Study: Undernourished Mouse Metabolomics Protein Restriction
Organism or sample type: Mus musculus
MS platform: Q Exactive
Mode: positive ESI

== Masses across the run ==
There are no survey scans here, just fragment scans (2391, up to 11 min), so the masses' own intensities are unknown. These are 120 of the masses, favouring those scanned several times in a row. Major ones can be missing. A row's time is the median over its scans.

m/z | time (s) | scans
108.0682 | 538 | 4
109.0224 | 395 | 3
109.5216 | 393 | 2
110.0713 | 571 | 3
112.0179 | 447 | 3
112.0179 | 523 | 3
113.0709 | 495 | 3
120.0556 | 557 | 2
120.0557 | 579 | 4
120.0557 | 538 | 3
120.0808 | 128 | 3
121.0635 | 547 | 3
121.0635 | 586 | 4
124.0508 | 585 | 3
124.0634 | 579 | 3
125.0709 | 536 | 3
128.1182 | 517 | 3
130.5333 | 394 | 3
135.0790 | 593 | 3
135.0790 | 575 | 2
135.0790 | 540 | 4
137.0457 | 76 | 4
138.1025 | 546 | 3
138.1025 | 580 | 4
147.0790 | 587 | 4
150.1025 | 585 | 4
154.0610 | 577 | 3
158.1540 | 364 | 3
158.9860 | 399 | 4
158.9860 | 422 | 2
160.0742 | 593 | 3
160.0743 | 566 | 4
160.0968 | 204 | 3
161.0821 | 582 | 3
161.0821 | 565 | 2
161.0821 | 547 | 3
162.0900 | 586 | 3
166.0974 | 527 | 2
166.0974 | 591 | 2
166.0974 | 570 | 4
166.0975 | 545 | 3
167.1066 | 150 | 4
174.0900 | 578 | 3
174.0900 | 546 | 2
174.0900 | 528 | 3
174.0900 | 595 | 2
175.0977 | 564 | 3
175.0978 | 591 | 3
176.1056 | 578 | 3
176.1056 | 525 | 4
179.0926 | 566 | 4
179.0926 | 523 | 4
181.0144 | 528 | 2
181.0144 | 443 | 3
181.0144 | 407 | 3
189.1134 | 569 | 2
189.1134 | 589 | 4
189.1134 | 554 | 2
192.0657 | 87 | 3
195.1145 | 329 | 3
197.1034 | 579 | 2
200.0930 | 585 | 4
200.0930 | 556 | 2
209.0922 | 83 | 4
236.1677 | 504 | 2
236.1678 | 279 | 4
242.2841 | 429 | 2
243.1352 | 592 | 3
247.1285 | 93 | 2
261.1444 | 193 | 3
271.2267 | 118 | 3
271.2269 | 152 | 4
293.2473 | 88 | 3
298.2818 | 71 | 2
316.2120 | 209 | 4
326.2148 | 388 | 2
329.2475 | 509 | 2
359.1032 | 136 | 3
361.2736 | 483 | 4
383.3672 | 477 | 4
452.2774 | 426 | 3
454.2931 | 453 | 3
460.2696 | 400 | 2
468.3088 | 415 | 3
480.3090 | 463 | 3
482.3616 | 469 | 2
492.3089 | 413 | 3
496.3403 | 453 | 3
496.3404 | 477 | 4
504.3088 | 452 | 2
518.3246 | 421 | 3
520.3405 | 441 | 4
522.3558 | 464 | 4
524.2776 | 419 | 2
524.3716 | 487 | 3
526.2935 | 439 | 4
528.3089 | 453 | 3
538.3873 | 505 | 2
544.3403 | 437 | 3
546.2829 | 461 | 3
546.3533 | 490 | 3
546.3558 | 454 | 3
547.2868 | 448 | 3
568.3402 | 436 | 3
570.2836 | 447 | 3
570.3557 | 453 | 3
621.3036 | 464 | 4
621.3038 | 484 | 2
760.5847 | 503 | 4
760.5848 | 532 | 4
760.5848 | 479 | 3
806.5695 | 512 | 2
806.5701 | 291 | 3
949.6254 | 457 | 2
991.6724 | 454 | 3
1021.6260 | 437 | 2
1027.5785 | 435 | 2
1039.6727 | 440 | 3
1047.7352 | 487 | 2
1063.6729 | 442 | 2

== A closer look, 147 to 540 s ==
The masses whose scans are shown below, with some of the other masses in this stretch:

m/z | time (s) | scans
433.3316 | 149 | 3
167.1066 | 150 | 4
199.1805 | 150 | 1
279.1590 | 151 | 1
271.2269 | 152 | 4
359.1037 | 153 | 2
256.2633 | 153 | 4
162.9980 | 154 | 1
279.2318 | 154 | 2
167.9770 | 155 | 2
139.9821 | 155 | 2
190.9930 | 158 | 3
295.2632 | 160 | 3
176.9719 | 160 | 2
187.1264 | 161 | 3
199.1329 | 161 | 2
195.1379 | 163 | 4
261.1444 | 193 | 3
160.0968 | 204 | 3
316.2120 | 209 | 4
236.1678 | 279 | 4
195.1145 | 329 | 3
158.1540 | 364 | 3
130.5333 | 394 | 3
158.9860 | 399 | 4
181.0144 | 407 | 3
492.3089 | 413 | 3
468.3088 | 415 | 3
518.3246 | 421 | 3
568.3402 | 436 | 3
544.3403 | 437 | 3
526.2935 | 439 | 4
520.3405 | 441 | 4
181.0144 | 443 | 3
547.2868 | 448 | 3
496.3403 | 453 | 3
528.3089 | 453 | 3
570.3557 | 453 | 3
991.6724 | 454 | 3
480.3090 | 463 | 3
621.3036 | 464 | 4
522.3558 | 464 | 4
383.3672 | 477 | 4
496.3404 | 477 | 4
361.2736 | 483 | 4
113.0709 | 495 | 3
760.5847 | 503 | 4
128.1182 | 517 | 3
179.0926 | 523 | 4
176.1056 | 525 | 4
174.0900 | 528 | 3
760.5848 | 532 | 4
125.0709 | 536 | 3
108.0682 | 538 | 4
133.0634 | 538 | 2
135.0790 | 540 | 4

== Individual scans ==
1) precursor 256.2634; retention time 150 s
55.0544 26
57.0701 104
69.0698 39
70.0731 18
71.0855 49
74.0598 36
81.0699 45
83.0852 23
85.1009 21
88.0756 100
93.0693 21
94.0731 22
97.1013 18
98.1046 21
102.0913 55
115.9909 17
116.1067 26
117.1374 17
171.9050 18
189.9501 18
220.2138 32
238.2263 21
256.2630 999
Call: [M+H]+ of C16H33NO; probably Palmitamide, CCCCCCCCCCCCCCCC(N)=O or a near isomer. Likely class: Fatty Acyls.
Peak formulas, by exact mass:
  55.0544: C4H7+
  57.0701: C4H9+ (loss of C12H25NO)
  69.0698: C5H9+ (loss of C11H25NO)
  71.0855: C5H11+ (loss of C11H23NO)
  74.0598: C3H8NO+ (loss of C13H26)
  81.0699: C6H9+
  83.0852: C6H11+ (loss of C10H23NO)
  85.1009: C6H13+ (loss of C10H21NO)
  88.0756: C4H10NO+ (loss of C12H24)
  93.0693: C7H9+
  97.1013: C7H13+ (loss of C9H21NO)
  102.0913: C5H12NO+ (loss of C11H22)
  116.1067: C6H14NO+ (loss of C10H20)
  256.2630: C16H34NO+ precursor

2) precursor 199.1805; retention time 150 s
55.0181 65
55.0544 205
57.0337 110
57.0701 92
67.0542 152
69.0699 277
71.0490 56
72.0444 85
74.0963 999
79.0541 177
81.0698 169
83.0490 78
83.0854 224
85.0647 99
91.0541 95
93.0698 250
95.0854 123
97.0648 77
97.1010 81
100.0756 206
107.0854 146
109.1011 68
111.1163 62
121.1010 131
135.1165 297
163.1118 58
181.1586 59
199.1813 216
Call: C11H23N2O+; most likely C11H22N2O as [M+H]+. No structure assigned. This scan alone may not settle the call.
Peak formulas, by exact mass:
  55.0181: C3H3O+ (loss of C8H20N2)
  55.0544: C4H7+ (loss of C7H16N2O)
  57.0337: C3H5O+ (loss of C8H18N2)
  57.0701: C4H9+ (loss of C7H14N2O)
  67.0542: C5H7+ (loss of C6H16N2O)
  69.0699: C5H9+ (loss of C6H14N2O)
  71.0490: C4H7O+ (loss of C7H16N2)
  72.0444: C3H6NO+ (loss of C8H17N)
  74.0963: C4H12N+ (loss of C7H11NO)
  79.0541: C6H7+
  81.0698: C6H9+ (loss of C5H14N2O)
  83.0490: C5H7O+ (loss of C6H16N2)
  83.0854: C6H11+ (loss of C5H12N2O)
  85.0647: C5H9O+ (loss of C6H14N2)
  91.0541: C7H7+
  93.0698: C7H9+
  95.0854: C7H11+ (loss of C4H12N2O)
  97.0648: C6H9O+ (loss of C5H14N2)
  97.1010: C7H13+ (loss of C4H10N2O)
  100.0756: C5H10NO+ (loss of C6H13N)
  107.0854: C8H11+
  109.1011: C8H13+ (loss of C3H10N2O)
  111.1163: C8H15+ (loss of C3H8N2O)
  121.1010: C9H13+
  135.1165: C10H15+
  199.1813: C11H23N2O+ precursor
Ranked candidates for C11H22N2O [M+H]+:
  3-cyclohexyl-1,1-diethylurea, CCN(CC)C(=O)NC1CCCCC1 0.12
  3-(cyclopentylmethyl)-1,1-diethylurea, CCN(CC)C(=O)NCC1CCCC1 0.03
  other 0.85

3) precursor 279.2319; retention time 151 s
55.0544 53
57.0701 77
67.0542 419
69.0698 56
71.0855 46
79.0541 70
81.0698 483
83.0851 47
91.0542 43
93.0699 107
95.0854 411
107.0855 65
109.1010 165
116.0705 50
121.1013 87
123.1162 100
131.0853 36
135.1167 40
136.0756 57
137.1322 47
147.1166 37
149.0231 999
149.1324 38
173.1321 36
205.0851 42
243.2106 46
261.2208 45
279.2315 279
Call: The ion is C18H31O2+. Likely class: Fatty Acyls.
Peak formulas, by exact mass:
  55.0544: C4H7+
  57.0701: C4H9+
  67.0542: C5H7+
  69.0698: C5H9+
  71.0855: C5H11+
  79.0541: C6H7+
  81.0698: C6H9+ (loss of C12H22O2)
  83.0851: C6H11+ (loss of C12H20O2)
  91.0542: C7H7+ (loss of C11H24O2)
  93.0699: C7H9+ (loss of C11H22O2)
  95.0854: C7H11+ (loss of C11H20O2)
  107.0855: C8H11+ (loss of C10H20O2)
  109.1010: C8H13+ (loss of C10H18O2)
  121.1013: C9H13+ (loss of C9H18O2)
  123.1162: C9H15+ (loss of C9H16O2)
  135.1167: C10H15+ (loss of C8H16O2)
  137.1322: C10H17+ (loss of C8H14O2)
  243.2106: C18H27+ (loss of 2 H2O)
  261.2208: C18H29O+ (loss of H2O)
  279.2315: C18H31O2+ precursor

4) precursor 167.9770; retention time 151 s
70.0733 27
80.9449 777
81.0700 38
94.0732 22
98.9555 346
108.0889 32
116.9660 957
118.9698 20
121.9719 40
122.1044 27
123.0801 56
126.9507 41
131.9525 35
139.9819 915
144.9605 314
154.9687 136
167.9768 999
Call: Likely inorganic or metal-containing ion.

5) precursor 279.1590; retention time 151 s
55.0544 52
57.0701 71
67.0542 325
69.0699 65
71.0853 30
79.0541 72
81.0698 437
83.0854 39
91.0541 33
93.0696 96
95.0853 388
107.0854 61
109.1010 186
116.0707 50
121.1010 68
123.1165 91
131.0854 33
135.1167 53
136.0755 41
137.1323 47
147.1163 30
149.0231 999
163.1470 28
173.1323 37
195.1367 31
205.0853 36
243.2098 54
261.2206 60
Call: Tentatively Dibutyl phthalate, CCCCOC(=O)c1ccccc1C(=O)OCCCC or a related isomer (C16H22O4, [M+H]+). Likely class: Benzene and substituted derivatives.
Peak formulas, by exact mass:
  55.0544: C4H7+
  57.0701: C4H9+
  67.0542: C5H7+
  69.0699: C5H9+
  79.0541: C6H7+
  81.0698: C6H9+ (loss of C10H14O4)
  93.0696: C7H9+ (loss of C9H14O4)
  95.0853: C7H11+ (loss of C9H12O4)
  107.0854: C8H11+ (loss of C8H12O4)
  109.1010: C8H13+ (loss of C8H10O4)
  121.1010: C9H13+ (loss of C7H10O4)
  123.1165: C9H15+ (loss of C7H8O4)
  135.1167: C10H15+ (loss of C6H8O4)
  137.1323: C10H17+ (loss of C6H6O4)
  149.0231: C8H5O3+ (loss of C8H18O)

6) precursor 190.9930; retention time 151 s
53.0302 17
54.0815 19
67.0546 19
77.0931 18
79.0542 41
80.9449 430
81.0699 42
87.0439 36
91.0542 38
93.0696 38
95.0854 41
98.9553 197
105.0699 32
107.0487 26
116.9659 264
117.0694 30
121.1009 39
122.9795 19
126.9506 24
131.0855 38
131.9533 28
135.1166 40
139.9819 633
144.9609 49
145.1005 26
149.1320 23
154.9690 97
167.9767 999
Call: Likely inorganic or metal-containing ion.

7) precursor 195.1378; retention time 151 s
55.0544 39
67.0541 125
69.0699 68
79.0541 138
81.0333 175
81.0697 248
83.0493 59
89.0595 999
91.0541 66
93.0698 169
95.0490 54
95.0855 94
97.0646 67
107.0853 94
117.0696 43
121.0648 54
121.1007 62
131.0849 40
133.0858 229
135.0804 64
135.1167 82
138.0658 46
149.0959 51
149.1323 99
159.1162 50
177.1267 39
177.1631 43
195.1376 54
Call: C12H19O2+; most likely C12H18O2 as [M+H]+. No structure assigned.
Peak formulas, by exact mass:
  67.0541: C5H7+ (loss of C7H12O2)
  69.0699: C5H9+ (loss of C7H10O2)
  79.0541: C6H7+ (loss of C6H12O2)
  81.0333: C5H5O+ (loss of C7H14O)
  81.0697: C6H9+ (loss of C6H10O2)
  83.0493: C5H7O+ (loss of C7H12O)
  91.0541: C7H7+ (loss of C5H12O2)
  93.0698: C7H9+ (loss of C5H10O2)
  95.0490: C6H7O+ (loss of C6H12O)
  95.0855: C7H11+ (loss of C5H8O2)
  97.0646: C6H9O+ (loss of C6H10O)
  107.0853: C8H11+ (loss of C4H8O2)
  117.0696: C9H9+
  121.0648: C8H9O+ (loss of C4H10O)
  121.1007: C9H13+ (loss of C3H6O2)
  131.0849: C10H11+
  135.0804: C9H11O+ (loss of C3H8O)
  135.1167: C10H15+ (loss of C2H4O2)
  149.0959: C10H13O+ (loss of C2H6O)
  149.1323: C11H17+ (loss of CH2O2)
  159.1162: C12H15+ (loss of 2 H2O)
  195.1376: C12H19O2+ precursor

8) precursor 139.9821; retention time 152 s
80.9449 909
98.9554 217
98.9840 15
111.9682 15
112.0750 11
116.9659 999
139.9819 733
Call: Likely inorganic or metal-containing ion.

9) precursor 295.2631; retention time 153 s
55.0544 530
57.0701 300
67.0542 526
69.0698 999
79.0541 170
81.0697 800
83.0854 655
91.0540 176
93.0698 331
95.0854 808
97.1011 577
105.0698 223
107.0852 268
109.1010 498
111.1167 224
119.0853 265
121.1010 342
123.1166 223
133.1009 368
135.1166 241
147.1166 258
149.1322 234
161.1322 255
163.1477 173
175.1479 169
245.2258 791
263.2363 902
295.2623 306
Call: A weak lead: FA 18:1;O methyl ester, C19H36O3, [M+H-H2O]+.
Peak formulas, by exact mass:
  55.0544: C4H7+
  57.0701: C4H9+
  67.0542: C5H7+
  69.0698: C5H9+
  79.0541: C6H7+
  81.0697: C6H9+
  83.0854: C6H11+
  91.0540: C7H7+
  93.0698: C7H9+
  95.0854: C7H11+
  97.1011: C7H13+ (loss of C12H22O2)
  105.0698: C8H9+
  107.0852: C8H11+ (loss of C11H24O2)
  109.1010: C8H13+ (loss of C11H22O2)
  111.1167: C8H15+ (loss of C11H20O2)
  119.0853: C9H11+
  121.1010: C9H13+ (loss of C10H22O2)
  123.1166: C9H15+ (loss of C10H20O2)
  133.1009: C10H13+
  135.1166: C10H15+ (loss of C9H20O2)
  147.1166: C11H15+
  149.1322: C11H17+ (loss of C8H18O2)
  161.1322: C12H17+
  163.1477: C12H19+ (loss of C7H16O2)
  245.2258: C18H29+
  263.2363: C18H31O+ (loss of CH4O)
  295.2623: C19H35O2+ precursor

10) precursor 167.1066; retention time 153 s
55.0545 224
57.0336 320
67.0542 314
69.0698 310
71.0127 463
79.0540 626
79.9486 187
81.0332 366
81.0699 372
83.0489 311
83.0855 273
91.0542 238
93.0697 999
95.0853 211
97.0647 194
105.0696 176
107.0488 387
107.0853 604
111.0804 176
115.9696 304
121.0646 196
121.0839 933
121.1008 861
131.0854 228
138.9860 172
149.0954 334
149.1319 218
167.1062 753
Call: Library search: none. No formula scored well. Precursor loses H2O to 149.0954, 2 H2O to 131.0854, CH2O2 to 121.1008, C2H4O2 to 107.0853. By mass alone: 149.0954 C10H13O+, 121.1008 C9H13+, 121.0646 C8H9O+, 111.0804 C7H11O+, 107.0853 C8H11+, 107.0488 C7H7O+, 105.0696 C8H9+, 97.0647 C6H9O+, 95.0853 C7H11+, 93.0697 C7H9+, 91.0542 C7H7+, 83.0855 C6H11+, 83.0489 C5H7O+, 81.0699 C6H9+, 81.0332 C5H5O+, 79.0540 C6H7+, 71.0127 C3H3O2+, 69.0698 C5H9+, 67.0542 C5H7+, 57.0336 C3H5O+, 55.0545 C4H7+. Commonly read as 91.0542 (benzyl or tropylium), though other structures fit.

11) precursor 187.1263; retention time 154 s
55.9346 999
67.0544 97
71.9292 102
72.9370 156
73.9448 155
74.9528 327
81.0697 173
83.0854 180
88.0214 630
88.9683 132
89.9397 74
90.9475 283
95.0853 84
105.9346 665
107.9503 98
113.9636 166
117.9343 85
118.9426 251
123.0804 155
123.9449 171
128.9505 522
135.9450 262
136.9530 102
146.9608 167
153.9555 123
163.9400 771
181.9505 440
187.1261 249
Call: Likely inorganic or metal-containing ion. This scan alone may not settle the call.

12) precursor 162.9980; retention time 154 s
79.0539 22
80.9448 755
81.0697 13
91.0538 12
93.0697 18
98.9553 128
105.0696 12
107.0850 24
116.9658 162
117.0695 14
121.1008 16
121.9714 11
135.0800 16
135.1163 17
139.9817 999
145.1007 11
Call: Likely inorganic or metal-containing ion.

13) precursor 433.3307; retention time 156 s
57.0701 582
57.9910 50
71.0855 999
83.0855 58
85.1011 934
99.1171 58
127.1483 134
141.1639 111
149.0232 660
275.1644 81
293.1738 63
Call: C27H45O4+; most likely C27H44O4 as [M+H]+. No structure assigned. Likely class: Benzene and substituted derivatives.
Peak formulas, by exact mass:
  57.0701: C4H9+
  71.0855: C5H11+
  83.0855: C6H11+
  85.1011: C6H13+
  99.1171: C7H15+
  127.1483: C9H19+
  141.1639: C10H21+
  149.0232: C8H5O3+
  275.1644: C17H23O3+ (loss of C10H22O)
  293.1738: C17H25O4+ (loss of C10H20)
Ranked candidates for C27H44O4 [M+H]+:
  CC(C)CCCCCCCOC(=O)c1ccccc1C(=O)OCCCCCCC(C)C 0.14
  2-O-decyl 1-O-nonyl benzene-1,2-dicarboxylate, CCCCCCCCCCOC(=O)c1ccccc1C(=O)OCCCCCCCCC 0.09
  other 0.77

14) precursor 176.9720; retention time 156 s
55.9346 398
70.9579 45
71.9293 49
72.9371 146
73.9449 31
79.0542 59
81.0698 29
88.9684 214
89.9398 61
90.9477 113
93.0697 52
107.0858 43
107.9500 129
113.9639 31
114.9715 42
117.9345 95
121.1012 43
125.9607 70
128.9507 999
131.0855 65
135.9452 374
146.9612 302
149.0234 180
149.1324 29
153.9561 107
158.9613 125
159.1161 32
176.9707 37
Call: Likely inorganic or metal-containing ion.

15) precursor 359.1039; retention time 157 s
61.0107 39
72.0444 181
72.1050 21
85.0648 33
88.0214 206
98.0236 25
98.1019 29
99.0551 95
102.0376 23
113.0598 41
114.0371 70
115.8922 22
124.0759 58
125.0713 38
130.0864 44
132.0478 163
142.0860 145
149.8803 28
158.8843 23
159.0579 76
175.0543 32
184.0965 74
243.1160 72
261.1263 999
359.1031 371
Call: Likely Phosphopantetheine, CC(C)(COP(=O)(O)O)C(O)C(=O)NCCC(=O)NCCS (C11H23N2O7PS, [M+H]+). Likely class: Organic phosphoric acids and derivatives.
Peak formulas, by exact mass:
  72.0444: C3H6NO+
  88.0214: C3H6NS+
  99.0551: C4H7N2O+
  113.0598: C6H9O2+
  114.0371: C5H8NS+
  124.0759: C7H10NO+
  130.0864: C6H12NO2+
  132.0478: C5H10NOS+
  142.0860: C7H12NO2+
  159.0579: C6H11N2OS+
  184.0965: C9H14NO3+
  261.1263: C11H21N2O3S+ (loss of H3PO4)
  359.1031: C11H24N2O7PS+ precursor
Ranked candidates for C11H23N2O7PS [M+H]+:
  Phosphopantetheine, CC(C)(COP(=O)(O)O)C(O)C(=O)NCCC(=O)NCCS 0.80
  other 0.20

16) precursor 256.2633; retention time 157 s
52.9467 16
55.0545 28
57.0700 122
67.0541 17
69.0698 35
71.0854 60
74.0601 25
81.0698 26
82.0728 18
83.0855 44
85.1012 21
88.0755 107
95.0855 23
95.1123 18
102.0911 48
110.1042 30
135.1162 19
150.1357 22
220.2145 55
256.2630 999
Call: [M+H]+ of C16H33NO; probably Palmitamide, CCCCCCCCCCCCCCCC(N)=O or a near isomer. Likely class: Fatty Acyls.
Peak formulas, by exact mass:
  55.0545: C4H7+
  57.0700: C4H9+ (loss of C12H25NO)
  67.0541: C5H7+
  69.0698: C5H9+ (loss of C11H25NO)
  71.0854: C5H11+ (loss of C11H23NO)
  74.0601: C3H8NO+ (loss of C13H26)
  81.0698: C6H9+
  83.0855: C6H11+ (loss of C10H23NO)
  85.1012: C6H13+ (loss of C10H21NO)
  88.0755: C4H10NO+ (loss of C12H24)
  95.0855: C7H11+
  102.0911: C5H12NO+ (loss of C11H22)
  135.1162: C10H15+
  256.2630: C16H34NO+ precursor

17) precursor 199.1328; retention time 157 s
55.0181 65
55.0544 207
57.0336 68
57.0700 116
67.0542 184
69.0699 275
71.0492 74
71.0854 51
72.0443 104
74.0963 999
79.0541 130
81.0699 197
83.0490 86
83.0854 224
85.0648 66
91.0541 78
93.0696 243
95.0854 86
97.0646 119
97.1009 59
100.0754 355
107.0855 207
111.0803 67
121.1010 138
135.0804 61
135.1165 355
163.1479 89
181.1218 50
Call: The ion is C11H19O3+.
Peak formulas, by exact mass:
  55.0181: C3H3O+ (loss of C8H16O2)
  55.0544: C4H7+ (loss of C7H12O3)
  57.0336: C3H5O+ (loss of C8H14O2)
  57.0700: C4H9+ (loss of C7H10O3)
  67.0542: C5H7+ (loss of C6H12O3)
  69.0699: C5H9+ (loss of C6H10O3)
  71.0492: C4H7O+ (loss of C7H12O2)
  71.0854: C5H11+ (loss of C6H8O3)
  79.0541: C6H7+ (loss of C5H12O3)
  81.0699: C6H9+ (loss of C5H10O3)
  83.0490: C5H7O+ (loss of C6H12O2)
  83.0854: C6H11+ (loss of C5H8O3)
  85.0648: C5H9O+ (loss of C6H10O2)
  91.0541: C7H7+
  93.0696: C7H9+ (loss of C4H10O3)
  95.0854: C7H11+ (loss of C4H8O3)
  97.0646: C6H9O+ (loss of C5H10O2)
  97.1009: C7H13+ (loss of C4H6O3)
  107.0855: C8H11+ (loss of C3H8O3)
  111.0803: C7H11O+ (loss of C4H8O2)
  121.1010: C9H13+ (loss of C2H6O3)
  135.0804: C9H11O+
  135.1165: C10H15+ (loss of CH2O2 + H2O)
  181.1218: C11H17O2+ (loss of H2O)

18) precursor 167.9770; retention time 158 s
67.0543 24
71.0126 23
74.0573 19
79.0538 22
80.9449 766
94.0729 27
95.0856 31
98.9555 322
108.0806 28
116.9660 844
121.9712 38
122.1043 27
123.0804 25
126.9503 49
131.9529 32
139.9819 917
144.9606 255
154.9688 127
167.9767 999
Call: Likely inorganic or metal-containing ion.

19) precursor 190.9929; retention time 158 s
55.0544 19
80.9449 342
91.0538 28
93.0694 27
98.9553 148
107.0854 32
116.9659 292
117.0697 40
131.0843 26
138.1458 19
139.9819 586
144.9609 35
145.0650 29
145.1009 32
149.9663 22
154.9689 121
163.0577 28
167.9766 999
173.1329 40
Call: Likely inorganic or metal-containing ion.

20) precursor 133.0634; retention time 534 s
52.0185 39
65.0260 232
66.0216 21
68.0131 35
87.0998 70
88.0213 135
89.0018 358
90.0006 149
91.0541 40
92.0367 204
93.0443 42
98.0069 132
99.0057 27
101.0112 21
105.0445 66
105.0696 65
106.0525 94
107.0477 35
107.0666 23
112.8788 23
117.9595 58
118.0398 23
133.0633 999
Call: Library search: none. No formula scored well. Precursor loses HCN to 106.0525. By mass alone: 118.0398 C6H4N3+, 105.0696 C8H9+, 105.0445 C6H5N2+, 93.0443 C5H5N2+, 91.0541 C7H7+.

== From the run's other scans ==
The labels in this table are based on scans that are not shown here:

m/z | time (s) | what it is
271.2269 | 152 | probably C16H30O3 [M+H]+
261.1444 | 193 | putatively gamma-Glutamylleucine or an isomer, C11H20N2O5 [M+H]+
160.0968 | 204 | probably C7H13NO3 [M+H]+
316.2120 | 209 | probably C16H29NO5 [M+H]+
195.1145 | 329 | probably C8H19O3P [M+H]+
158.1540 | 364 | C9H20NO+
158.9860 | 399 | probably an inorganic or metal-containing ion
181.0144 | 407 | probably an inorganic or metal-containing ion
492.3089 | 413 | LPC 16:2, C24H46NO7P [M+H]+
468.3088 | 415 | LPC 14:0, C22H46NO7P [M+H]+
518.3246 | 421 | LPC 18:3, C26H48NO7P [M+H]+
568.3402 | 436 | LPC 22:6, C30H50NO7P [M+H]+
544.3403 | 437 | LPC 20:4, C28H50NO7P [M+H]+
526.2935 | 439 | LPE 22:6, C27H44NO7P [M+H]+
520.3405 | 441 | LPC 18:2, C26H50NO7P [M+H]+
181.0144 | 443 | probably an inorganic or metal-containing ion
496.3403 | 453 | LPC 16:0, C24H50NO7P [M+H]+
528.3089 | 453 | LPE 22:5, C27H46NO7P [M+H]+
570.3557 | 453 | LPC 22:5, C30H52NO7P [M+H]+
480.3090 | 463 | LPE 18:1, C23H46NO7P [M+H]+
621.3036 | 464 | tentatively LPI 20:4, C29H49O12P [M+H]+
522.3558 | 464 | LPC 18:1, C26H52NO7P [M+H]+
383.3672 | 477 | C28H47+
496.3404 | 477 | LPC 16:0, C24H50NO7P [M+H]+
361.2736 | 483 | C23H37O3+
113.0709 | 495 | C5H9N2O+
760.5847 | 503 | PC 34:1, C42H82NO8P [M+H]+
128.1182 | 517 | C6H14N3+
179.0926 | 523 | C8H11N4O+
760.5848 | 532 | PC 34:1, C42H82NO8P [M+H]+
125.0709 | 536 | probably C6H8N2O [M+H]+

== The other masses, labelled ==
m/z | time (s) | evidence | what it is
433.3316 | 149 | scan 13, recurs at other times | probably C27H44O4 [M+H]+ (perhaps background, or a peak's tail)
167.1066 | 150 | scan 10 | unassigned
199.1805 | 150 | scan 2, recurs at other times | probably C11H22N2O [M+H]+ (perhaps background, or a peak's tail)
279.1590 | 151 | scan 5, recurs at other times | tentatively Dibutyl phthalate or an isomer, C16H22O4 [M+H]+, usually a lab contaminant (perhaps background, or a peak's tail)
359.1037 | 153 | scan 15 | likely Phosphopantetheine, C11H23N2O7PS [M+H]+
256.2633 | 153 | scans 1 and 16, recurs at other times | likely Palmitamide or an isomer, C16H33NO [M+H]+, usually a lab contaminant (perhaps background, or a peak's tail)
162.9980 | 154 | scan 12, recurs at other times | probably an inorganic or metal-containing ion (perhaps background, or a peak's tail)
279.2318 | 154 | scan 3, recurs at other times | C18H31O2+ (perhaps background, or a peak's tail)
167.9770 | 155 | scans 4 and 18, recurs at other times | probably an inorganic or metal-containing ion (perhaps background, or a peak's tail)
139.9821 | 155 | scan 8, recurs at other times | probably an inorganic or metal-containing ion (perhaps background, or a peak's tail)
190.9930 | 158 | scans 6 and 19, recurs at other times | probably an inorganic or metal-containing ion (perhaps background, or a peak's tail)
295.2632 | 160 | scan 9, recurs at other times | tentatively FA 18:1;O methyl ester, C19H36O3 [M+H-H2O]+ (perhaps background, or a peak's tail)
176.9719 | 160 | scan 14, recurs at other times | probably an inorganic or metal-containing ion (perhaps background, or a peak's tail)
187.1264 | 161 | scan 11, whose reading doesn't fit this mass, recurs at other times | unassigned (perhaps background, or a peak's tail)
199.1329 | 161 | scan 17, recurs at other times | C11H19O3+ (perhaps background, or a peak's tail)
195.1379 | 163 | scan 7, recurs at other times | probably C12H18O2 [M+H]+ (perhaps background, or a peak's tail)
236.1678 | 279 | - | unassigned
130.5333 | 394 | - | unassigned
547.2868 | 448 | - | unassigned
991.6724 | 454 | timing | probably [2M+H]+ of the molecule that gives 496.3403 (LPC 16:0)
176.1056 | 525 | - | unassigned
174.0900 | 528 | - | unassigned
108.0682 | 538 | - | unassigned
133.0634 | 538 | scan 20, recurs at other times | unassigned (perhaps background, or a peak's tail)
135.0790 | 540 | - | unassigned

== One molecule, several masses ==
- At 453 s, 2 masses probably come from one molecule, LPC 16:0 (C24H50NO7P): 496.3403 [M+H]+ and 991.6724 [2M+H]+.